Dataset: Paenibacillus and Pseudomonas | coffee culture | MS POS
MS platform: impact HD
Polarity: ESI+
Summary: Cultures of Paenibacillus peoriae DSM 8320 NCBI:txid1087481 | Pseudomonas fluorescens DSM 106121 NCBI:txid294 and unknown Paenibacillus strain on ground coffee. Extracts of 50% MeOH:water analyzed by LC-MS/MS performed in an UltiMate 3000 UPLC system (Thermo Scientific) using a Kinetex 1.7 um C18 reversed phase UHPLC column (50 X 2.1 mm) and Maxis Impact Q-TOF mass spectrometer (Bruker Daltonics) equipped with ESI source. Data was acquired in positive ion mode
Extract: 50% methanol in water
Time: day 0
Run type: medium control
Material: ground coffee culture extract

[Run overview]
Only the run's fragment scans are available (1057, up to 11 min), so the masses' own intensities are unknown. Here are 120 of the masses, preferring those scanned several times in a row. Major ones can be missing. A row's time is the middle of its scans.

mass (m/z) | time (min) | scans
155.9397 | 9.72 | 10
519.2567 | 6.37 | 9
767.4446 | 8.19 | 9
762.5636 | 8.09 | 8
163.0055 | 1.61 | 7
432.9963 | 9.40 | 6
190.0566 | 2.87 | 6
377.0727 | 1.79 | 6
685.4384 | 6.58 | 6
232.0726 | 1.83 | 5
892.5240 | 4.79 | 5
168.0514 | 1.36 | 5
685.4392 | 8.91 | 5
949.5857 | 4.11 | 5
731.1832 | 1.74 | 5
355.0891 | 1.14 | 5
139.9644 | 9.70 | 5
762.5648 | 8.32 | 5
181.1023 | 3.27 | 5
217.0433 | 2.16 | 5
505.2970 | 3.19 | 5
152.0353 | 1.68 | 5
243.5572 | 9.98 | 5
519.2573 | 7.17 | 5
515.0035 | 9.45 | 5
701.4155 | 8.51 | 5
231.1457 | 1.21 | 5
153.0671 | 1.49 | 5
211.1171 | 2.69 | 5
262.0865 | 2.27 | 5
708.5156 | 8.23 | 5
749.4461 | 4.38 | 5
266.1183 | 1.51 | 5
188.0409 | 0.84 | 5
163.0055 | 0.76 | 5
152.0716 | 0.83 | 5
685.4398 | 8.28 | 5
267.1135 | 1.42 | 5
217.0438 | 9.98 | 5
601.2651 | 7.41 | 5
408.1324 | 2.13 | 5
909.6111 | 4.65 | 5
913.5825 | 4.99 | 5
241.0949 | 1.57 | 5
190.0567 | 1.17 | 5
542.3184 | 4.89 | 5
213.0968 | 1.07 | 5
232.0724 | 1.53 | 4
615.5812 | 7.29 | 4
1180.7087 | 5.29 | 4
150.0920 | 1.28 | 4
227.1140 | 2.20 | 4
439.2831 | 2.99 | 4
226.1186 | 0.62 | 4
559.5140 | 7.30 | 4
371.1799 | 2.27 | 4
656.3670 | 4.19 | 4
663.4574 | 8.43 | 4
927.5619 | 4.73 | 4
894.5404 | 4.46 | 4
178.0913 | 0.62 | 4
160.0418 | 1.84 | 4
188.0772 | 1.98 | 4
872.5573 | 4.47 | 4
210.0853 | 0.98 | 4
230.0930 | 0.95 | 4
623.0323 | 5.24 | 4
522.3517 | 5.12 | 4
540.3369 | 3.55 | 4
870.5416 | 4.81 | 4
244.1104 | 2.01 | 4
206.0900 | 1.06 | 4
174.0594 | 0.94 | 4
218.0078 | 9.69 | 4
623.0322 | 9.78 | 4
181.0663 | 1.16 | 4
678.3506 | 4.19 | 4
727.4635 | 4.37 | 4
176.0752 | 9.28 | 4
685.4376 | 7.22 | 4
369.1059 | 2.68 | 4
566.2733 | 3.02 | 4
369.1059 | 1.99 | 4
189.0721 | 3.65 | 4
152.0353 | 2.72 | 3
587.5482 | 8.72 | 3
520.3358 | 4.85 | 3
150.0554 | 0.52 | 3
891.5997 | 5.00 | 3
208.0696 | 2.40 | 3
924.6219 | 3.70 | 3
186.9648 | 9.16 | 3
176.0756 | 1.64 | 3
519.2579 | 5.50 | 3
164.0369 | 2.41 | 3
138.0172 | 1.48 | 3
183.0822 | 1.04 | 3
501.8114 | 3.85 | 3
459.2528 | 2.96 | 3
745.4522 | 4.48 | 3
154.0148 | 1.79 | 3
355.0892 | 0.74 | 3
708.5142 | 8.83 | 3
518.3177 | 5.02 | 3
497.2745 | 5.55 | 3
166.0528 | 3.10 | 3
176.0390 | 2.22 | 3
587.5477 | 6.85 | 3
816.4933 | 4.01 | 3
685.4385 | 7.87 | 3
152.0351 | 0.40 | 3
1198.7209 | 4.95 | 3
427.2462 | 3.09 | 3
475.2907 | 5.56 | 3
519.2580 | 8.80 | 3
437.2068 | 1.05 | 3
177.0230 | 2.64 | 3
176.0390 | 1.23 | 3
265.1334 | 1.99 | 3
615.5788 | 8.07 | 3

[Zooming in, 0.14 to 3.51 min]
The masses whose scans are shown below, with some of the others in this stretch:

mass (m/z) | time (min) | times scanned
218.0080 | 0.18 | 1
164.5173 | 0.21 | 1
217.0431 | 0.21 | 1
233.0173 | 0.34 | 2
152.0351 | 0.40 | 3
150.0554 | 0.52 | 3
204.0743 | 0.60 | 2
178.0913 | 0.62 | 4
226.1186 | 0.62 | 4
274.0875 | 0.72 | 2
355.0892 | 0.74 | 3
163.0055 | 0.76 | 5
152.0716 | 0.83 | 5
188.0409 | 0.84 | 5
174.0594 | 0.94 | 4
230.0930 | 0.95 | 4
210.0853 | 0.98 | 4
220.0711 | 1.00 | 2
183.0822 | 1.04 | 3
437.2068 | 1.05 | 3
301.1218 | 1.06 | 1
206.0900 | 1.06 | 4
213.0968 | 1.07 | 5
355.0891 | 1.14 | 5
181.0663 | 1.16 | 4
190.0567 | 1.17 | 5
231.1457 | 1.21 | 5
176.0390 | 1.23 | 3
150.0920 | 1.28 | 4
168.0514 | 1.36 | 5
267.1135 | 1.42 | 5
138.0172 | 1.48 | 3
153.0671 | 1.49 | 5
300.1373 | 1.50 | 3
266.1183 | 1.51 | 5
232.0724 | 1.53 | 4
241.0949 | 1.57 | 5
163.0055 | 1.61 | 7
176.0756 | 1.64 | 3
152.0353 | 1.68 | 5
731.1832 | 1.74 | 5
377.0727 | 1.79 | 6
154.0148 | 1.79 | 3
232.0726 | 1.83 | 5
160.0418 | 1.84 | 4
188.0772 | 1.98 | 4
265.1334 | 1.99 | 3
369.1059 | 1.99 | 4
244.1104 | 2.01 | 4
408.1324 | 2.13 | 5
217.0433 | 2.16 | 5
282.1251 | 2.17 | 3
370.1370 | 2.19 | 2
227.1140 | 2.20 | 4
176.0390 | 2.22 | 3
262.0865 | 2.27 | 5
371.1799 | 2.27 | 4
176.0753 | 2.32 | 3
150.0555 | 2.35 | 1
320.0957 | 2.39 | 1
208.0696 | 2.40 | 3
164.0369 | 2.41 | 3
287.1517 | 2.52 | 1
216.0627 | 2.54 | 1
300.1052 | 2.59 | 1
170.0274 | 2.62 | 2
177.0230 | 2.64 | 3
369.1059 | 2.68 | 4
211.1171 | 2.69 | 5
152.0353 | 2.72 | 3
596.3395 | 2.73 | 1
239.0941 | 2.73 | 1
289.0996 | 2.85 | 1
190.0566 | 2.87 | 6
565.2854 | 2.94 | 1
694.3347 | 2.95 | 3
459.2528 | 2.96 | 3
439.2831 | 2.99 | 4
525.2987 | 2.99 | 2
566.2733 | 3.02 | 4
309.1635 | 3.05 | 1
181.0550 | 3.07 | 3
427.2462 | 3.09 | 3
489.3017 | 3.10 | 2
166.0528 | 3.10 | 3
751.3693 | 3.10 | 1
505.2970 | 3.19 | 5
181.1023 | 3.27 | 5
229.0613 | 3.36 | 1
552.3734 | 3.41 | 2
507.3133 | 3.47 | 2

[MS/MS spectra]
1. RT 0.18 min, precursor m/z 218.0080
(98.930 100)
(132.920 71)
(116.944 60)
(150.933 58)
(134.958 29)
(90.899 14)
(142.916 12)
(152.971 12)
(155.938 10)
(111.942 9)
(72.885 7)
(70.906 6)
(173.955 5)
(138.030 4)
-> Likely inorganic or metal-containing ion. Confidence 0.80.

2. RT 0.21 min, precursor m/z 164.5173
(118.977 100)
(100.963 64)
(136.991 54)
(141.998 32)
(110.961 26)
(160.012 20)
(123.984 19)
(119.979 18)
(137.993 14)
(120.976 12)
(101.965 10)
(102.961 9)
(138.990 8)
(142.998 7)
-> Likely inorganic or metal-containing ion. Confidence 0.80.

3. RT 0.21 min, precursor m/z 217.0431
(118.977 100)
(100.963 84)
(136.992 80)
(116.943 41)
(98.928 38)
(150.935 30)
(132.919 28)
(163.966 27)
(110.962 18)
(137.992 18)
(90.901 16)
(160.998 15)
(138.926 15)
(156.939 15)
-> Likely inorganic or metal-containing ion. Confidence 0.80.

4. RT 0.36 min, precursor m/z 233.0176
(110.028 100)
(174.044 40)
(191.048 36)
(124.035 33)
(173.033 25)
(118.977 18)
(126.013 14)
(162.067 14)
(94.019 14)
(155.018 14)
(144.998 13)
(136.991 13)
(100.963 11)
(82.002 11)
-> Reads as calcium adduct ion (CaC10H11NOS+). Confidence 0.57.

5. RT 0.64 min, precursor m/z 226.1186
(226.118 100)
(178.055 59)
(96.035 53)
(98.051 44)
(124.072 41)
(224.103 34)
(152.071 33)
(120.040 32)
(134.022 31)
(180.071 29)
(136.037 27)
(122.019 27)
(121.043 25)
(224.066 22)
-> Best ion formula, uncertain: C10H16N3O3+. Much of the strong signal is not assigned to this ion.

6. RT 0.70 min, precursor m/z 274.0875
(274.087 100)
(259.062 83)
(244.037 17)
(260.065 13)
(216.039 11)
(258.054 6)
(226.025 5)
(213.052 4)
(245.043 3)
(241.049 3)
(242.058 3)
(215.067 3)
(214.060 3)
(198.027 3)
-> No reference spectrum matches. No formula scored well.

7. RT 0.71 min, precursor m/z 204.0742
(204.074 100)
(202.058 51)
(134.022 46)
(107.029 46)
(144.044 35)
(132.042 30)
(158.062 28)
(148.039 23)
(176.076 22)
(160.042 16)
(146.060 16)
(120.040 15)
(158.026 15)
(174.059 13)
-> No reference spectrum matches. No formula scored well.

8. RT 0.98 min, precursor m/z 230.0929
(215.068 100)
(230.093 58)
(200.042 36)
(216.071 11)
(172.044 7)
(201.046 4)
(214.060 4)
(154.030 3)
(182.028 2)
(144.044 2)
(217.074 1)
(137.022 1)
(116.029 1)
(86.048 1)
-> Best ion formula, uncertain: C12H12N3O2+. Confidence 0.66.
Fragment ions:
  215.068 C11H9N3O2+•
  230.093 C12H12N3O2+ precursor

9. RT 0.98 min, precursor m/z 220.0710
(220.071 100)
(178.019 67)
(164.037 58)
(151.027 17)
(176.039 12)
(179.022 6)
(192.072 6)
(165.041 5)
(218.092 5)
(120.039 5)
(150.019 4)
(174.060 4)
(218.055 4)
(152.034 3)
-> Best ion formula, uncertain: C10H10N3O3+. A better scan would help confirm this. Much of the strong signal is not assigned to this ion.

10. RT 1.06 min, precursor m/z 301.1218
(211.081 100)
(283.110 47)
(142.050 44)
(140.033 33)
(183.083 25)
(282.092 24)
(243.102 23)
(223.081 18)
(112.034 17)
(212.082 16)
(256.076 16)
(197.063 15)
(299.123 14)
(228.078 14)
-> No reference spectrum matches. No formula scored well. Neutral losses: H2O to 283.110. Low-mass fragments fit 142.050 C6H8NO3+.

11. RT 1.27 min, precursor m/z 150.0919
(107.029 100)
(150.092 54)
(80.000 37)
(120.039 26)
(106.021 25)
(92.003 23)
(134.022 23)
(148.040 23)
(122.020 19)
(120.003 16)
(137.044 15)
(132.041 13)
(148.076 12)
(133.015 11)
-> Best ion formula, uncertain: C9H12NO+. A better scan would help confirm this. Much of the strong signal is not assigned to this ion.

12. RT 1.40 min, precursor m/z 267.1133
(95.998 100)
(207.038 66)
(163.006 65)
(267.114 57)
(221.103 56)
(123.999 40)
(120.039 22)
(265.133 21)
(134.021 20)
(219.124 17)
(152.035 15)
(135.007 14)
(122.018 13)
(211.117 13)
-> Reads as calcium adduct ion (CaC10H19N4O2+). Confidence 0.66.

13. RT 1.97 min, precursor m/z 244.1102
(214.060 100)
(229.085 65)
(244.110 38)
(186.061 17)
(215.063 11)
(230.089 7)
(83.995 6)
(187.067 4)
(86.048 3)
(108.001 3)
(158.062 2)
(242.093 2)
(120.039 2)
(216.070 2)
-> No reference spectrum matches. Ranked ion formulas (unconfirmed): C13H14N3O2+, score 0.17.

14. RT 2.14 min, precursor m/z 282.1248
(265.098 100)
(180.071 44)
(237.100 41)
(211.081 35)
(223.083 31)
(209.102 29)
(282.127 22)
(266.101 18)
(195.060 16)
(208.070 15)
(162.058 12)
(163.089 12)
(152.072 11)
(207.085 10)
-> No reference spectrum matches. No formula scored well. Neutral losses: NH3 to 265.098. Low-mass fragments fit 152.072 C8H10NO2+.

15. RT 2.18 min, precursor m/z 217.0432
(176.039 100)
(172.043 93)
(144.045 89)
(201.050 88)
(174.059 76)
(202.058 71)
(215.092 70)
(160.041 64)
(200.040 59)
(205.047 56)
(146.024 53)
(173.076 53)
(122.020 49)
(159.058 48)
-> Likely inorganic or metal-containing ion. A better scan would help confirm this. Confidence 0.73.

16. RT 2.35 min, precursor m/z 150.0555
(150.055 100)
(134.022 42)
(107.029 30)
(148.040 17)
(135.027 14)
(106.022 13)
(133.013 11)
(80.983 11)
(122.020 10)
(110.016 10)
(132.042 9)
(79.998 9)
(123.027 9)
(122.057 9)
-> Best ion formula, uncertain: C8H8NO2+. Much of the strong signal is not assigned to this ion.

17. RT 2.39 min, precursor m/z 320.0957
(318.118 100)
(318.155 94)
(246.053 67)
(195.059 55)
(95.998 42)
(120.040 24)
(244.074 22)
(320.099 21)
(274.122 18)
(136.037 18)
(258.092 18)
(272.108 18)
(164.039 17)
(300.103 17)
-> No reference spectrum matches. No formula scored well.

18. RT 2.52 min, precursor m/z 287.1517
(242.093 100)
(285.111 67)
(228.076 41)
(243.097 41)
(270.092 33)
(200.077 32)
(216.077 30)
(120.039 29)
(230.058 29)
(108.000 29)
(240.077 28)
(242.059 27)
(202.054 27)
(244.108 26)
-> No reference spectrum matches. No formula scored well. Neutral losses: C2H7N to 242.093, C3H9N to 228.076.

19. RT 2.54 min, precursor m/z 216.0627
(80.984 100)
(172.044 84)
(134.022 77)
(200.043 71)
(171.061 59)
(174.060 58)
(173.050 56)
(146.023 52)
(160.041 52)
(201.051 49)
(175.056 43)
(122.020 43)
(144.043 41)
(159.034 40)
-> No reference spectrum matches. No formula scored well.

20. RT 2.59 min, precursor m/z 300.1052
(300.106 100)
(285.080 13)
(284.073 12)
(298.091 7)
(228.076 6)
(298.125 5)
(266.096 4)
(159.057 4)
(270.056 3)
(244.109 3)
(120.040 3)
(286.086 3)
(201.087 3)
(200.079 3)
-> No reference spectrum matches. No formula scored well.

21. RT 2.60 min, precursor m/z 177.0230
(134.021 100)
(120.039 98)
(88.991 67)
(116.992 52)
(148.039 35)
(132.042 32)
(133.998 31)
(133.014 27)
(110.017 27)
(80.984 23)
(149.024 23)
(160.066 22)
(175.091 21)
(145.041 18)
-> Reads as calcium adduct ion (CaC5H12NOCl+). Confidence 0.59.

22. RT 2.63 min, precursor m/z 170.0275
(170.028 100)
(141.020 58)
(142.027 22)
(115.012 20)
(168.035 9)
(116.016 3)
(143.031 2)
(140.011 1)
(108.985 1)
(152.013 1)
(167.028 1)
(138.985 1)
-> Reads as calcium adduct ion (CaC9H8N+). Confidence 0.57.

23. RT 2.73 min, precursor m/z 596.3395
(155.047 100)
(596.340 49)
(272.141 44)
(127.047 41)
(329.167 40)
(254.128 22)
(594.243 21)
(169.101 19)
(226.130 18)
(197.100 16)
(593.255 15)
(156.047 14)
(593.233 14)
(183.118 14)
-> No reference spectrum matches. No formula scored well. Low-mass fragments fit 169.101 C13H13+.

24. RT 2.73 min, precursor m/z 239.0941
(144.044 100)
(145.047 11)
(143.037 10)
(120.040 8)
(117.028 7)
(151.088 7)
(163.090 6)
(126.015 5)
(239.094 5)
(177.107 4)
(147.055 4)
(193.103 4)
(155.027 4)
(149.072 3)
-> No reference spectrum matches. Ranked ion formulas (unconfirmed): C13H11N4O+, score 0.18.

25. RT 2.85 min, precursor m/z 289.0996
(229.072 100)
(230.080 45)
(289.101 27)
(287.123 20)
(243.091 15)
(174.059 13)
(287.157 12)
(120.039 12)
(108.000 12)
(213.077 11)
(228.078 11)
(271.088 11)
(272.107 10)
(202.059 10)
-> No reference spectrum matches. Ranked ion formulas (unconfirmed): C15H14FN2O3+, score 0.55. The first would be C15H13FN2O3 as [M+H]+. Under C15H14FN2O3+: fragments: 271.088 C15H12FN2O2+, 230.080 C13H12NO3+. Neutral losses: H2O to 271.088.

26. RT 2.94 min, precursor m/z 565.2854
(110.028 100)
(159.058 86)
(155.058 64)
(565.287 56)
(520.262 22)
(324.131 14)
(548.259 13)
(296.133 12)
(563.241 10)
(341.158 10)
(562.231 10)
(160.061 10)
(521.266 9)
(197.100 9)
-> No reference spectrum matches. No formula scored well. Neutral losses: NH3 to 548.259, CH3NO to 520.262.

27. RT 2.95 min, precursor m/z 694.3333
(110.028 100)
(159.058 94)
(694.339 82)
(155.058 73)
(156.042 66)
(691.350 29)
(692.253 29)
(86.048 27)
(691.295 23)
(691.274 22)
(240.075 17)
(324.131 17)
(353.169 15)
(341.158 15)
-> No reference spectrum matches. No formula scored well.

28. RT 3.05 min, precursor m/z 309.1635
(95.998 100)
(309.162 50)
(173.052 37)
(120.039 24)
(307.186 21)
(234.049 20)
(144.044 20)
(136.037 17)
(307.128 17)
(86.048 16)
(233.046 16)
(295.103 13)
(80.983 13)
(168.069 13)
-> Reads as calcium adduct ion (CaC10H29N4O2S+). Confidence 0.59.

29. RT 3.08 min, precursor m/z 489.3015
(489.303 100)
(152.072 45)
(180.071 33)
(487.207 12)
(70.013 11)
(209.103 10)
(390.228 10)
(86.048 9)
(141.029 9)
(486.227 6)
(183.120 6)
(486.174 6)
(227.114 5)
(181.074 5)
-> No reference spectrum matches. No formula scored well. Low-mass fragments fit 152.072 C8H10NO2+, 141.029 C5H5N2O3+.

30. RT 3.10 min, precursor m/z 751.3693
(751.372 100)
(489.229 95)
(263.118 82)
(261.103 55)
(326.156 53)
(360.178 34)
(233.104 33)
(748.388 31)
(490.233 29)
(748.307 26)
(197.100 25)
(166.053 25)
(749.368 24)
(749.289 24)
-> Best ion formula, uncertain: C38H51N6O10+. The call may need more than this one scan. Confidence 0.59.
Fragment ions:
  166.053 C11H6N2+•
  233.104 C11H13N4O2+
  263.118 C17H15N2O+
Structure candidates for C38H50N6O10 [M+H]+, most likely first:
  42% CC(C)C(NC(=O)C1CCCN1C(=O)C(N)Cc1ccc(O)cc1)C(=O)NC(CCC(=O)O)C(=O)N1CCCC1C(=O)NC(Cc1ccccc1)C(=O)O
  58% none of these

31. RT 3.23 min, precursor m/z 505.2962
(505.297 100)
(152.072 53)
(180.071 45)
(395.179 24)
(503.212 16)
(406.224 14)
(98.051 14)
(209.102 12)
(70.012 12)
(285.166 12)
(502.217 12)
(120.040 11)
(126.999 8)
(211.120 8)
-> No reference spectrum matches. No formula scored well. Low-mass fragments fit 152.072 C8H10NO2+.

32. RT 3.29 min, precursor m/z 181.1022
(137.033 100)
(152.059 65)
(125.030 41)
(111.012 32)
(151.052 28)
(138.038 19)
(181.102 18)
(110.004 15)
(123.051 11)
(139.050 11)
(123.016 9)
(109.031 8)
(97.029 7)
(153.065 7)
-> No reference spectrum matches. No formula scored well.

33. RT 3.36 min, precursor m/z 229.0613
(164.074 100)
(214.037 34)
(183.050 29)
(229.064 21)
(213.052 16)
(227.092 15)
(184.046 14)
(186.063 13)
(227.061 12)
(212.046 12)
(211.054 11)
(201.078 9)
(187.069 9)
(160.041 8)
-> Best ion formula, uncertain: C12H9N2O3+. A better scan would help confirm this. Much of the strong signal is not assigned to this ion.

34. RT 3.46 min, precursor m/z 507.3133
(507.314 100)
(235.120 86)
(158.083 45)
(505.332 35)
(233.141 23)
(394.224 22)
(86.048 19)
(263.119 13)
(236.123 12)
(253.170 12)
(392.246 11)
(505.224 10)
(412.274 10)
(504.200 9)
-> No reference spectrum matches. No formula scored well.

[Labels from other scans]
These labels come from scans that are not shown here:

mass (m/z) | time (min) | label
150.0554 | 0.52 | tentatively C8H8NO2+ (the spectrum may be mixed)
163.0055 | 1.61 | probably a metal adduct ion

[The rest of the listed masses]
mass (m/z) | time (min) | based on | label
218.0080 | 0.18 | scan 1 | probably an inorganic or metal-containing ion
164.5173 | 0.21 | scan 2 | probably an inorganic or metal-containing ion
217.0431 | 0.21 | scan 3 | probably an inorganic or metal-containing ion
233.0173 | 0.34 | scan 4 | probably a calcium adduct ion
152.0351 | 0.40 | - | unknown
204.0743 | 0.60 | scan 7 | unknown
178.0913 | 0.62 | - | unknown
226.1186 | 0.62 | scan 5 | tentatively C10H16N3O3+ (the spectrum may be mixed)
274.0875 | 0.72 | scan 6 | unknown
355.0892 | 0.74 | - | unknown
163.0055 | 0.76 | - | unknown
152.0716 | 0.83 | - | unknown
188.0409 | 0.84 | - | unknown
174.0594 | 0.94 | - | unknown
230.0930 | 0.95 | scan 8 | tentatively C12H12N3O2+
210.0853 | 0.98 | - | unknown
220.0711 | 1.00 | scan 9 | tentatively C10H10N3O3+ (the spectrum may be mixed)
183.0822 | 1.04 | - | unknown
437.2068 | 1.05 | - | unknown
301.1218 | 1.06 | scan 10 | unknown
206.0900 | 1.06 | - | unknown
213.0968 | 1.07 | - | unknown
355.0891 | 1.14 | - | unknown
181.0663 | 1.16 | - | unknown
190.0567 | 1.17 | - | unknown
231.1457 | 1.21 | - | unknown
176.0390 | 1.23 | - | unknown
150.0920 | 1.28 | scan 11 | tentatively C9H12NO+ (the spectrum may be mixed)
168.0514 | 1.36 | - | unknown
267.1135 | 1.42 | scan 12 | probably a calcium adduct ion
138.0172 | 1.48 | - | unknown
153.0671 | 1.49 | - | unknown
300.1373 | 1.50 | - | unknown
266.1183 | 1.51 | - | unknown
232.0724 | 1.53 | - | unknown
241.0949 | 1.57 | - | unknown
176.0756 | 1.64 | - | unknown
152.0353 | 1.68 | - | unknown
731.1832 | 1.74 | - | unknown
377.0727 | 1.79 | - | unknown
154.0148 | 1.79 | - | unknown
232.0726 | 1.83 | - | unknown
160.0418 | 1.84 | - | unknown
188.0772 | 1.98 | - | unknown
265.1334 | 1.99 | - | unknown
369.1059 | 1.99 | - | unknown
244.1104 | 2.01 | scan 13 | unknown
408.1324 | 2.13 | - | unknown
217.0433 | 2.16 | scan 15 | probably an inorganic or metal-containing ion
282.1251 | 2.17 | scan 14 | unknown
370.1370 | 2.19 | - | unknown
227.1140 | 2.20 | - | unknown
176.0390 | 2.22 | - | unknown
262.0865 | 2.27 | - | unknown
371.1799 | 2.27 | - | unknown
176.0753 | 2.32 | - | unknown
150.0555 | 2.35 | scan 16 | tentatively C8H8NO2+ (the spectrum may be mixed)
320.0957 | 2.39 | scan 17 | unknown
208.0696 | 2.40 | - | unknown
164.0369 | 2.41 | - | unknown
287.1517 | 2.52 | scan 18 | unknown
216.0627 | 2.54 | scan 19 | unknown
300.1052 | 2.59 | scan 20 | unknown
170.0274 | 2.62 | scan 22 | probably a calcium adduct ion
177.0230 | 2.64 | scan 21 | probably a calcium adduct ion
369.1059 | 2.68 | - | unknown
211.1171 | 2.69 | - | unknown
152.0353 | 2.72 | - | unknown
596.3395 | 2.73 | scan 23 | unknown
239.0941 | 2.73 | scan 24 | unknown
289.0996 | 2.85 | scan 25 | unknown
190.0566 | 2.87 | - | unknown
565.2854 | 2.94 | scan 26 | unknown
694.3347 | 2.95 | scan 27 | unknown
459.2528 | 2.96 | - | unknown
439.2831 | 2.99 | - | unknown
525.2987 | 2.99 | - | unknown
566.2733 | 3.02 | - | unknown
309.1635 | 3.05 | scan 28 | probably a calcium adduct ion
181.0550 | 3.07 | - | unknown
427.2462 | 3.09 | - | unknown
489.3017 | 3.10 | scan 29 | unknown
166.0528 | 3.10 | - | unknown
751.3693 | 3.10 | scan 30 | tentatively C38H51N6O10+
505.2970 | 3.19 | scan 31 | unknown
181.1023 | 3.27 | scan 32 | unknown
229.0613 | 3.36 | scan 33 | tentatively C12H9N2O3+ (the spectrum may be mixed)
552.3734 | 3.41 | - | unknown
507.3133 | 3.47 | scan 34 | unknown